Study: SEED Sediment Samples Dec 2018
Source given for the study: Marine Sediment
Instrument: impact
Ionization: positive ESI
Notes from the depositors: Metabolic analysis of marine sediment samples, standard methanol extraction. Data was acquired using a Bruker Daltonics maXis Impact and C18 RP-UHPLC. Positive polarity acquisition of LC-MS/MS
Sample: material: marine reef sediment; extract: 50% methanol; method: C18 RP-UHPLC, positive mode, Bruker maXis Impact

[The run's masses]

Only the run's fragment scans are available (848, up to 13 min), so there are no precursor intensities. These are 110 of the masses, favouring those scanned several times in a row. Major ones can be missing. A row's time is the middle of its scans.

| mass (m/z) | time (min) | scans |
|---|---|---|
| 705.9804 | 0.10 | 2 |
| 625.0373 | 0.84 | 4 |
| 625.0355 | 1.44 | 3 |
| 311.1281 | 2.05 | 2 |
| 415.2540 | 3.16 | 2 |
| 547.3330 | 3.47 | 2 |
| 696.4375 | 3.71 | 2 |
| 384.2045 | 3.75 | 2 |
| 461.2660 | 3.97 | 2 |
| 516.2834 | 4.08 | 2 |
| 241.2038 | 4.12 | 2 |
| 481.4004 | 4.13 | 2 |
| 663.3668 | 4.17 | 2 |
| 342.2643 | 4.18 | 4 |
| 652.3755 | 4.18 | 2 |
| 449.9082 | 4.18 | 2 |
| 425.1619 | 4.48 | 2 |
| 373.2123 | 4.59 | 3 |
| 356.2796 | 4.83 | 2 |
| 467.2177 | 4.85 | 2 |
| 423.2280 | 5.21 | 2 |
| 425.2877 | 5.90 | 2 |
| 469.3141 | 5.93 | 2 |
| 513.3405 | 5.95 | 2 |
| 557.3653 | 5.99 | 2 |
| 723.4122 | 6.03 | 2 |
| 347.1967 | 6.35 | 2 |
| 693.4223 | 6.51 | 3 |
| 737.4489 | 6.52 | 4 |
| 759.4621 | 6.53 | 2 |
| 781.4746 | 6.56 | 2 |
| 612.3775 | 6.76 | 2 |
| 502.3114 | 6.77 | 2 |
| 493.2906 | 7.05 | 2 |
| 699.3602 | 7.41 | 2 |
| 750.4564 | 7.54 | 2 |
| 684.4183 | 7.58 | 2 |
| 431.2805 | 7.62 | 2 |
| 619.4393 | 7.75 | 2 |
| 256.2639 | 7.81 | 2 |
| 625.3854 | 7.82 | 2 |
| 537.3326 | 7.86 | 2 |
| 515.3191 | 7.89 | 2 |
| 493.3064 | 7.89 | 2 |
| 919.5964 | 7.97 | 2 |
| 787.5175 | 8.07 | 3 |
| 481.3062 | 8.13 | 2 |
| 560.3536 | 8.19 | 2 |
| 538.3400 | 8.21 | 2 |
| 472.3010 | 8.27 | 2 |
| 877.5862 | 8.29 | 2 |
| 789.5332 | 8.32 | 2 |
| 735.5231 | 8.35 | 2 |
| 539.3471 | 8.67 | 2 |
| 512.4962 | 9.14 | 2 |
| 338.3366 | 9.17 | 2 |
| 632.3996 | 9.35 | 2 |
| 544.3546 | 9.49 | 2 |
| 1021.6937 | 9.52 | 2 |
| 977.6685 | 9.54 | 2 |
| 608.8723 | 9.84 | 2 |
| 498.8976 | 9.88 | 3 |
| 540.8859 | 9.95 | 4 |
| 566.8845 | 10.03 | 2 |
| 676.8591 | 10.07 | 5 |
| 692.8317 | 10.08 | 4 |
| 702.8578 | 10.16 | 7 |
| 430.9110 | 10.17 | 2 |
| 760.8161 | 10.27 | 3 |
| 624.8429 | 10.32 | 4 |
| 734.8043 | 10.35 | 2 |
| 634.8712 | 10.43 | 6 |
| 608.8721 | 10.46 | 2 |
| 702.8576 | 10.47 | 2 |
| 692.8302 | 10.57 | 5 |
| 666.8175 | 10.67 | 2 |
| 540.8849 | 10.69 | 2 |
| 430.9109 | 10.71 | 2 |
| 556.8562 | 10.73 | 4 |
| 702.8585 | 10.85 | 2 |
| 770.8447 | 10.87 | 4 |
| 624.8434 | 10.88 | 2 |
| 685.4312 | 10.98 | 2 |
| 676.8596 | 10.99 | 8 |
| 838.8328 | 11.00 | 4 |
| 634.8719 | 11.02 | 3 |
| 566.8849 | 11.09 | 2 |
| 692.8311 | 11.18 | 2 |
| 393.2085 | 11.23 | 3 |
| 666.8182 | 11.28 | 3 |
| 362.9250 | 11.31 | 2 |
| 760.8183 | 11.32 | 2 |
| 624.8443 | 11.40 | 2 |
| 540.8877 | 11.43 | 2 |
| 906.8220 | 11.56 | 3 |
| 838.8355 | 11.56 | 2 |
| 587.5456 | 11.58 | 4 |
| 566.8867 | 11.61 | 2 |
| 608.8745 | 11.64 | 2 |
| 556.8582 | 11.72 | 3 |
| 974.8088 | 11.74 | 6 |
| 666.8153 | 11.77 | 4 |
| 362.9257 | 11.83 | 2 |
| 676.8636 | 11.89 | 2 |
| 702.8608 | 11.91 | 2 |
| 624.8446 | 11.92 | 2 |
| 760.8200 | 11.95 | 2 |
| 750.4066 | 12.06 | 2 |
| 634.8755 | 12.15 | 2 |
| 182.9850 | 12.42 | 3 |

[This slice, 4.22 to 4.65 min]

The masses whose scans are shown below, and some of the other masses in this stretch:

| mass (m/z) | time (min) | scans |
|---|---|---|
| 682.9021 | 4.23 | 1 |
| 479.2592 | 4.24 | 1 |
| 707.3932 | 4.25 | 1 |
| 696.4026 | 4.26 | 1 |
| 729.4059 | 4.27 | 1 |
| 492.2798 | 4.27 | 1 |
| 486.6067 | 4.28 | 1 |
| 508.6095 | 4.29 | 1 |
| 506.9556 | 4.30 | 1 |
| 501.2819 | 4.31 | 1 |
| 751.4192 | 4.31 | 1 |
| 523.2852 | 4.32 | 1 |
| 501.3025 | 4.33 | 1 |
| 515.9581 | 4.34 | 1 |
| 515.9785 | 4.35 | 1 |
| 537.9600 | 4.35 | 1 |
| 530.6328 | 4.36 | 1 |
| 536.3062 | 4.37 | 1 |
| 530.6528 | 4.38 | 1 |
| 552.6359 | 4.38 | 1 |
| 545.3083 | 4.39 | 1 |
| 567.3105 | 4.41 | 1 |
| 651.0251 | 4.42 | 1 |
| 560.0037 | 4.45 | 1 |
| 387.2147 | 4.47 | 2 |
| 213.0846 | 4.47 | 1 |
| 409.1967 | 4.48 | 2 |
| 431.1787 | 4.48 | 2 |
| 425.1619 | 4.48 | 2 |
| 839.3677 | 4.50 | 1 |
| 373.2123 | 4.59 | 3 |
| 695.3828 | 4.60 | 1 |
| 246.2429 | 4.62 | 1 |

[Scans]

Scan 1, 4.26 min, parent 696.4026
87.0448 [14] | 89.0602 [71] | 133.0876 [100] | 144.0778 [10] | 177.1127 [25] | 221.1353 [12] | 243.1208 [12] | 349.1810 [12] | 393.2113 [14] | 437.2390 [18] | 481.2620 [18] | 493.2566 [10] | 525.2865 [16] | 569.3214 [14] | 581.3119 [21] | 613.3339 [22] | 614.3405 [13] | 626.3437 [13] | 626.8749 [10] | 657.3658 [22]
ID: The ion is C29H62NO17+. Estimated probability 0.91. Class: Organooxygen compounds. A better scan would help confirm this.
Peak assignments: 87.0448 = C4H7O2+; 89.0602 = C4H9O2+; 177.1127 = C8H17O4+; 349.1810 = C26H23N+•

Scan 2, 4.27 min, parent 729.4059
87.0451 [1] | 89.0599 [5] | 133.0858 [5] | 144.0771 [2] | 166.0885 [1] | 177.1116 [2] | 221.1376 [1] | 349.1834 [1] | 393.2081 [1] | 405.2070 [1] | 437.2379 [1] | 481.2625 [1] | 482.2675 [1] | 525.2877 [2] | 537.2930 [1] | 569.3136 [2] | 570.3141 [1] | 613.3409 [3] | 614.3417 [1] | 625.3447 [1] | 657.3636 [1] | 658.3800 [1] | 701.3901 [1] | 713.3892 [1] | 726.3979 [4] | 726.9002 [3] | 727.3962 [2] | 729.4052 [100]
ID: By mass alone: 133.0858 C6H13O3+, 89.0599 C4H9O2+.

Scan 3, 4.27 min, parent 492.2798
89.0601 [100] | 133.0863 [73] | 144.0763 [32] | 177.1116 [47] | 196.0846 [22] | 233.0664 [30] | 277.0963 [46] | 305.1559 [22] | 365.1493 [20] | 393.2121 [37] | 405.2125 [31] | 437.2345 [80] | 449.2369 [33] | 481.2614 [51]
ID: By mass alone: 144.0763 C5H10N3O2+, 133.0863 C6H13O3+, 89.0601 C4H9O2+.

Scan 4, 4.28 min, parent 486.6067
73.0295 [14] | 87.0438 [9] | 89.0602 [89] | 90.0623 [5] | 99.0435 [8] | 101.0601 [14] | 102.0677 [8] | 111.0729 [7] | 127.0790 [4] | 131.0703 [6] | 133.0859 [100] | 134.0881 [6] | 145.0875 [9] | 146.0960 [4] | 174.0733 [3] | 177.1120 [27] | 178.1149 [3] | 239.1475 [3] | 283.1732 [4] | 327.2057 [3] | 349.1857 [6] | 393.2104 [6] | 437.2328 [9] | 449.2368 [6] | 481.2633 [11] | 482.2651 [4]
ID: By mass alone: 133.0859 C6H13O3+, 131.0703 C6H11O3+, 101.0601 C5H9O2+, 99.0435 C5H7O2+, 89.0602 C4H9O2+, 87.0438 C4H7O2+.

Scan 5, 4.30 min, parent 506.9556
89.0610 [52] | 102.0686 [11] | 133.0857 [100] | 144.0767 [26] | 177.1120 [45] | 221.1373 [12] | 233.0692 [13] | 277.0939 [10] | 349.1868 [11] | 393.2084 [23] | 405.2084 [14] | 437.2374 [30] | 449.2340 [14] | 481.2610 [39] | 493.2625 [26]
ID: By mass alone: 144.0767 C5H10N3O2+, 133.0857 C6H13O3+.

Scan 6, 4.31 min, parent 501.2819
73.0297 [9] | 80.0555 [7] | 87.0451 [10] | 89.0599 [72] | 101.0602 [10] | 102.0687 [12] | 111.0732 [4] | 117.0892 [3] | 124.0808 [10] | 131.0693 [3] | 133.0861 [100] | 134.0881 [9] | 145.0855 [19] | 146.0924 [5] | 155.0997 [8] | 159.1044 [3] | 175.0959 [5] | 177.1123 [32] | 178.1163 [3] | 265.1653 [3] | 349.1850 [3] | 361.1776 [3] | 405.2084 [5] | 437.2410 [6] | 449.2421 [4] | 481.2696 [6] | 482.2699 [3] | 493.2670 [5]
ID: By mass alone: 146.0924 C5H12N3O2+, 145.0855 C7H13O3+, 133.0861 C6H13O3+, 101.0602 C5H9O2+, 89.0599 C4H9O2+.

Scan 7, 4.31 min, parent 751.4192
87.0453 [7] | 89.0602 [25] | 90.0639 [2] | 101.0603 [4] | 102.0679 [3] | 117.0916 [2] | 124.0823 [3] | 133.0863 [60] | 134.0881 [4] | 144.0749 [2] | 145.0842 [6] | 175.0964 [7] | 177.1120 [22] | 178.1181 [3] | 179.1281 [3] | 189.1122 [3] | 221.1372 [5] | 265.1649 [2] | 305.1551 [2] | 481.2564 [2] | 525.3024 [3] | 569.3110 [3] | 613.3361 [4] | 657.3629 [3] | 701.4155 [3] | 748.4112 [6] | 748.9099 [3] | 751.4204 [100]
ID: By mass alone: 133.0863 C6H13O3+, 89.0602 C4H9O2+.

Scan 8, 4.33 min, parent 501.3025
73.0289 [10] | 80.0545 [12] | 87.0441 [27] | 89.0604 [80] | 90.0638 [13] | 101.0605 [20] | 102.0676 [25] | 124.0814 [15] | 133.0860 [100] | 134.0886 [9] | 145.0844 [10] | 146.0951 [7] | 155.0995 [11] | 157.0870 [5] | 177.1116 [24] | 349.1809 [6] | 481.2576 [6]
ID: Tentative composition C22H41N6O7+. The call may need more than this one scan. Estimated probability 0.55.
Peak assignments: 73.0289 = C3H5O2+; 87.0441 = C4H7O2+; 89.0604 = C4H9O2+; 101.0605 = C5H9O2+; 133.0860 = C6H13O3+; 177.1116 = C8H17O4+

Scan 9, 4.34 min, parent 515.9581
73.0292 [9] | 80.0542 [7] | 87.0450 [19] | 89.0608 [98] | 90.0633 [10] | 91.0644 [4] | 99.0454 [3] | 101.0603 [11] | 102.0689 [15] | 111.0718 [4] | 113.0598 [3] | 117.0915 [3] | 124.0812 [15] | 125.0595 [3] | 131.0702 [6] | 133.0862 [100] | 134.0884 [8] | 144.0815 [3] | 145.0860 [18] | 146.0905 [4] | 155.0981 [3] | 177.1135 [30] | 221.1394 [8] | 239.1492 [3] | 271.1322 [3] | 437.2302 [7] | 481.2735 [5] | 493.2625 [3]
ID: By mass alone: 145.0860 C7H13O3+, 133.0862 C6H13O3+, 131.0702 C6H11O3+.

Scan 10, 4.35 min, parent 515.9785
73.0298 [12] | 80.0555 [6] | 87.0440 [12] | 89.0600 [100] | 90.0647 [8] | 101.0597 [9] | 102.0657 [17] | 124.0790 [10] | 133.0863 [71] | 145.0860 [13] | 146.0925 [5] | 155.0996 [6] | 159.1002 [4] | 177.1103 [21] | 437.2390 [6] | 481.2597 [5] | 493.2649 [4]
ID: By mass alone: 145.0860 C7H13O3+, 133.0863 C6H13O3+, 102.0657 C3H8N3O+, 101.0597 C5H9O2+, 89.0600 C4H9O2+, 87.0440 C4H7O2+.

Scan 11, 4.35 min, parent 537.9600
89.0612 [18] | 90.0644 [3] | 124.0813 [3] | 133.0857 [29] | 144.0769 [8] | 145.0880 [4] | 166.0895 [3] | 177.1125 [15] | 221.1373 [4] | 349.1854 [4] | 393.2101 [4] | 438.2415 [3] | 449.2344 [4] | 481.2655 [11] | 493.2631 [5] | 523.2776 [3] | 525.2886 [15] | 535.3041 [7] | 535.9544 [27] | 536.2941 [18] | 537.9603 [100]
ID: By mass alone: 144.0769 C5H10N3O2+, 133.0857 C6H13O3+.

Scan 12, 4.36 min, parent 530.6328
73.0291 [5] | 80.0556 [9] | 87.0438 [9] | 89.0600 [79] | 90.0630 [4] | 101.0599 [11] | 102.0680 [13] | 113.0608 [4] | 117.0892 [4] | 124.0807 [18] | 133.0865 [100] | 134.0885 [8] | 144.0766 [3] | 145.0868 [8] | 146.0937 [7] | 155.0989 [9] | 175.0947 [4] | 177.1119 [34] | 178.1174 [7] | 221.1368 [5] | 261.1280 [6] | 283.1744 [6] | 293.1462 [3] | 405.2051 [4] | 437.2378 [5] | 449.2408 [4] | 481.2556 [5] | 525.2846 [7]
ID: By mass alone: 101.0599 C5H9O2+, 89.0600 C4H9O2+, 87.0438 C4H7O2+.

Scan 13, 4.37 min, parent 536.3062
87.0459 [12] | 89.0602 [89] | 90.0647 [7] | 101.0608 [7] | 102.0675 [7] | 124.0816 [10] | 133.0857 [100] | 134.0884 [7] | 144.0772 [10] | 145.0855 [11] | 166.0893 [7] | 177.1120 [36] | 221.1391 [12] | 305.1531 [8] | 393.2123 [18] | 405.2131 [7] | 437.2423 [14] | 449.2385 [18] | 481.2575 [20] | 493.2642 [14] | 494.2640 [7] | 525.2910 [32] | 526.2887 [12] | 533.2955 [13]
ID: Tentative composition C23H47NNaO11+. This ion alone may not settle the call. Estimated probability 0.77.
Peak assignments: 89.0602 = C4H9O2+; 133.0857 = C6H13O3+; 145.0855 = C7H13O3+; 177.1120 = C8H17O4+; 393.2123 = C18H33O9+; 449.2385 = C21H37O10+

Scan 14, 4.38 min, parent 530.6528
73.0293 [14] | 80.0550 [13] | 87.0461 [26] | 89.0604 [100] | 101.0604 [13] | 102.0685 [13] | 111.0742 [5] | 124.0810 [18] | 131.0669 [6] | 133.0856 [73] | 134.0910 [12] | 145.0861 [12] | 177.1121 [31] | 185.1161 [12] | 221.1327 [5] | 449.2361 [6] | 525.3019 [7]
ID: By mass alone: 145.0861 C7H13O3+, 133.0856 C6H13O3+.

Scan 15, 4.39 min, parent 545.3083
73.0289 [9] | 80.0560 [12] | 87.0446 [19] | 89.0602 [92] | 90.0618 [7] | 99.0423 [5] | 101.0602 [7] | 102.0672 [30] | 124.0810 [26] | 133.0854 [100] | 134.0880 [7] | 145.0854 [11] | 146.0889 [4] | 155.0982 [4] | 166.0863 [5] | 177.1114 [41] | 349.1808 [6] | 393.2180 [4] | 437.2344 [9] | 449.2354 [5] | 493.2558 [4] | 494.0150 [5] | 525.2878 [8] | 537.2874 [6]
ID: By mass alone: 145.0854 C7H13O3+, 133.0854 C6H13O3+, 101.0602 C5H9O2+, 89.0602 C4H9O2+, 73.0289 C3H5O2+.

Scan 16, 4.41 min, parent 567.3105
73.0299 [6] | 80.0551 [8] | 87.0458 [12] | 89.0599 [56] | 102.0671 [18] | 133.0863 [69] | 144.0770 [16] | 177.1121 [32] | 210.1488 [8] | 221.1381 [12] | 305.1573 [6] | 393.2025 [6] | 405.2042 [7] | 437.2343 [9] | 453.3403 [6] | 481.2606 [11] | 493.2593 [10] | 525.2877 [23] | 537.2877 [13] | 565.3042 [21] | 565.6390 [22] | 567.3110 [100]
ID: By mass alone: 133.0863 C6H13O3+, 89.0599 C4H9O2+.

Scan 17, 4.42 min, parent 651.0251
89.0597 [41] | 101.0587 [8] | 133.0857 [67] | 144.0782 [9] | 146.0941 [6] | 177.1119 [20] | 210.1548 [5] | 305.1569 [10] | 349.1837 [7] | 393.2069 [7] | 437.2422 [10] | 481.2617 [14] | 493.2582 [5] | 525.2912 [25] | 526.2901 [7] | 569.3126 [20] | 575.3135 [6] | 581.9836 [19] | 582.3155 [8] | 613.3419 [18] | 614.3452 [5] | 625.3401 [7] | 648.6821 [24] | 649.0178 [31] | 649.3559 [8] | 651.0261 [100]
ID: By mass alone: 133.0857 C6H13O3+, 89.0597 C4H9O2+.

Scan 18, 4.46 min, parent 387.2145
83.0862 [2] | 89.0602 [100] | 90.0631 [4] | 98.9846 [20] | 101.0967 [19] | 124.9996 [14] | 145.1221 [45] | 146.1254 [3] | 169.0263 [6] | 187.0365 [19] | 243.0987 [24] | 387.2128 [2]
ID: Likely bis[2-(2-butoxyethoxy)ethyl] hydrogen phosphate, CCCCOCCOCCOP(=O)(O)OCCOCCOCCCC (C16H35O8P, [M+H]+). Estimated probability 0.70. Class: Organic phosphoric acids and derivatives.
Peak assignments: 89.0602 = C4H9O2+; 98.9846 = H4O4P+; 101.0967 = C6H13O+; 124.9996 = C2H6O4P+; 145.1221 = C8H17O2+; 169.0263 = C4H10O5P+; 187.0365 = C4H12O6P+; 243.0987 = C8H20O6P+; 387.2128 = precursor
Ranked candidates for C16H35O8P [M+H]+: bis[2-(2-butoxyethoxy)ethyl] hydrogen phosphate, CCCCOCCOCCOP(=O)(O)OCCOCCOCCCC: 70%; other: 30%

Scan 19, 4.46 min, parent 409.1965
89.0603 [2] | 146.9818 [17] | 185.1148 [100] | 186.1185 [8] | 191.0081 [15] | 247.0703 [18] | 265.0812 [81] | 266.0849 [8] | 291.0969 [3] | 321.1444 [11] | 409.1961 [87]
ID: Comes out with scan 18, and together they fit one molecule, C16H35O8P, as [M+H]+ there and [M+Na]+ here. [M+Na]+ of C16H35O8P; best candidate, uncertain: bis[2-(2-butoxyethoxy)ethyl] hydrogen phosphate, CCCCOCCOCCOP(=O)(O)OCCOCCOCCCC. Estimated probability 0.69.
Peak assignments: 146.9818 = C2H5NaO4P+; 185.1148 = C8H18NaO3+; 191.0081 = C4H9NaO5P+; 247.0703 = C8H17NaO5P+; 265.0812 = C8H19NaO6P+; 321.1444 = C12H27NaO6P+; 409.1961 = precursor
Ranked candidates for C16H35O8P [M+Na]+: bis[2-(2-butoxyethoxy)ethyl] hydrogen phosphate, CCCCOCCOCCOP(=O)(O)OCCOCCOCCCC: 69%; other: 31%

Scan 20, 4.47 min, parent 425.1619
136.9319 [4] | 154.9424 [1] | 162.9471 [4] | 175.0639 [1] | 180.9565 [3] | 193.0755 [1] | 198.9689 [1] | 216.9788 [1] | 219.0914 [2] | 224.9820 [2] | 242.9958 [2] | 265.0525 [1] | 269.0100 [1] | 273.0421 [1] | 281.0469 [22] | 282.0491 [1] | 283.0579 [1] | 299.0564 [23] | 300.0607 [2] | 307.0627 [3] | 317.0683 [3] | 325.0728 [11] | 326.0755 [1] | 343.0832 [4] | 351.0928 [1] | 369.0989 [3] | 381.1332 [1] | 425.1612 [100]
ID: Reads as metal adduct ion. Estimated probability 0.51.

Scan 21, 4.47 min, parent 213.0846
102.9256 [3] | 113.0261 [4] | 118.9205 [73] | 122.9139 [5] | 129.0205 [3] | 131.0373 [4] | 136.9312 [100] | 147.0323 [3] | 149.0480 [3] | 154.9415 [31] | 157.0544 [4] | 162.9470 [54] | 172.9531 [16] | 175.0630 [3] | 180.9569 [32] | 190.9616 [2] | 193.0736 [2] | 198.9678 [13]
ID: Reads as inorganic or metal-containing ion. Estimated probability 0.80.

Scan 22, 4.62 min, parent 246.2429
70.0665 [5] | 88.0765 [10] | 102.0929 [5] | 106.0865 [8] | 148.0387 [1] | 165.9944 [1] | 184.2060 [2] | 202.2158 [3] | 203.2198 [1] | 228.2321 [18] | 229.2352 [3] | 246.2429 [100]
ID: The ion is C14H32NO2+. A better scan would help confirm this. Estimated probability 0.98.
Peak assignments: 184.2060 = C12H26N+; 202.2158 = C12H28NO+; 228.2321 = C14H30NO+; 246.2429 = precursor

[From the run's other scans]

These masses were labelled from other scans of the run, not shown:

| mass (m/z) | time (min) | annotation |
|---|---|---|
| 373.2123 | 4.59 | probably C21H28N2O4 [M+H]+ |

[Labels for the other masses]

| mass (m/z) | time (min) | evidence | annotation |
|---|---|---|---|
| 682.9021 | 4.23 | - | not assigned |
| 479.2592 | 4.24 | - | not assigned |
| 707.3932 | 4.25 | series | probably an ethoxylated polymer, one of a series with steps of C2H4O |
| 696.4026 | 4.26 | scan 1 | probably C29H62NO17+ |
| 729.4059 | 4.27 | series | probably an ethoxylated polymer, one of a series with steps of C2H4O |
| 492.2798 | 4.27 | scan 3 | not assigned |
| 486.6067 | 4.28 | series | probably an ethoxylated polymer, one of a series with steps of C2H4O |
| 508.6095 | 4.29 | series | probably an ethoxylated polymer, one of a series with steps of C2H4O |
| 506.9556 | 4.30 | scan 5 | not assigned |
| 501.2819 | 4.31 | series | probably an ethoxylated polymer, one of a series with steps of C2H4O |
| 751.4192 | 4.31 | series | probably an ethoxylated polymer, one of a series with steps of C2H4O |
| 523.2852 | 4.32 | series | probably an ethoxylated polymer, one of a series with steps of C2H4O |
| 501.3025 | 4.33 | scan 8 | tentatively C22H41N6O7+ |
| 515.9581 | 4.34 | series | probably an ethoxylated polymer, one of a series with steps of C2H4O |
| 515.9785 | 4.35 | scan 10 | not assigned |
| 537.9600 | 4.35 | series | probably an ethoxylated polymer, one of a series with steps of C2H4O |
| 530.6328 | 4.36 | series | probably an ethoxylated polymer, one of a series with steps of C2H4O |
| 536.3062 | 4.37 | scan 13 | tentatively C23H47NNaO11+ |
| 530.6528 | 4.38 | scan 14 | not assigned |
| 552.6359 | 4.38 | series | probably an ethoxylated polymer, one of a series with steps of C2H4O |
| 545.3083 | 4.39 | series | probably an ethoxylated polymer, one of a series with steps of C2H4O |
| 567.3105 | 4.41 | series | probably an ethoxylated polymer, one of a series with steps of C2H4O |
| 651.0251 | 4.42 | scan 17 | not assigned |
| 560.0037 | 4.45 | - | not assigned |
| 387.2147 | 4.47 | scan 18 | likely bis[2-(2-butoxyethoxy)ethyl] hydrogen phosphate, C16H35O8P [M+H]+, usually a lab contaminant |
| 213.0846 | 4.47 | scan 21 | probably an inorganic or metal-containing ion |
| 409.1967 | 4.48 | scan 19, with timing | probably [M+Na]+ of the molecule that gives 387.2147 (C16H35O8P), usually a lab contaminant |
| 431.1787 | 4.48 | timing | probably [M+2Na-H]+ of the molecule that gives 387.2147 (C16H35O8P), usually a lab contaminant |
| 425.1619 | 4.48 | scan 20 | probably a metal adduct ion |
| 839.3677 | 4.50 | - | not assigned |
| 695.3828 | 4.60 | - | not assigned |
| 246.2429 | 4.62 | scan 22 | probably C14H32NO2+ |

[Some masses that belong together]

- At 4.47 min, 3 masses probably come from one molecule, likely bis[2-(2-butoxyethoxy)ethyl] hydrogen phosphate (C16H35O8P), usually a lab contaminant: 387.2147 [M+H]+, 409.1967 [M+Na]+ and 431.1787 [M+2Na-H]+.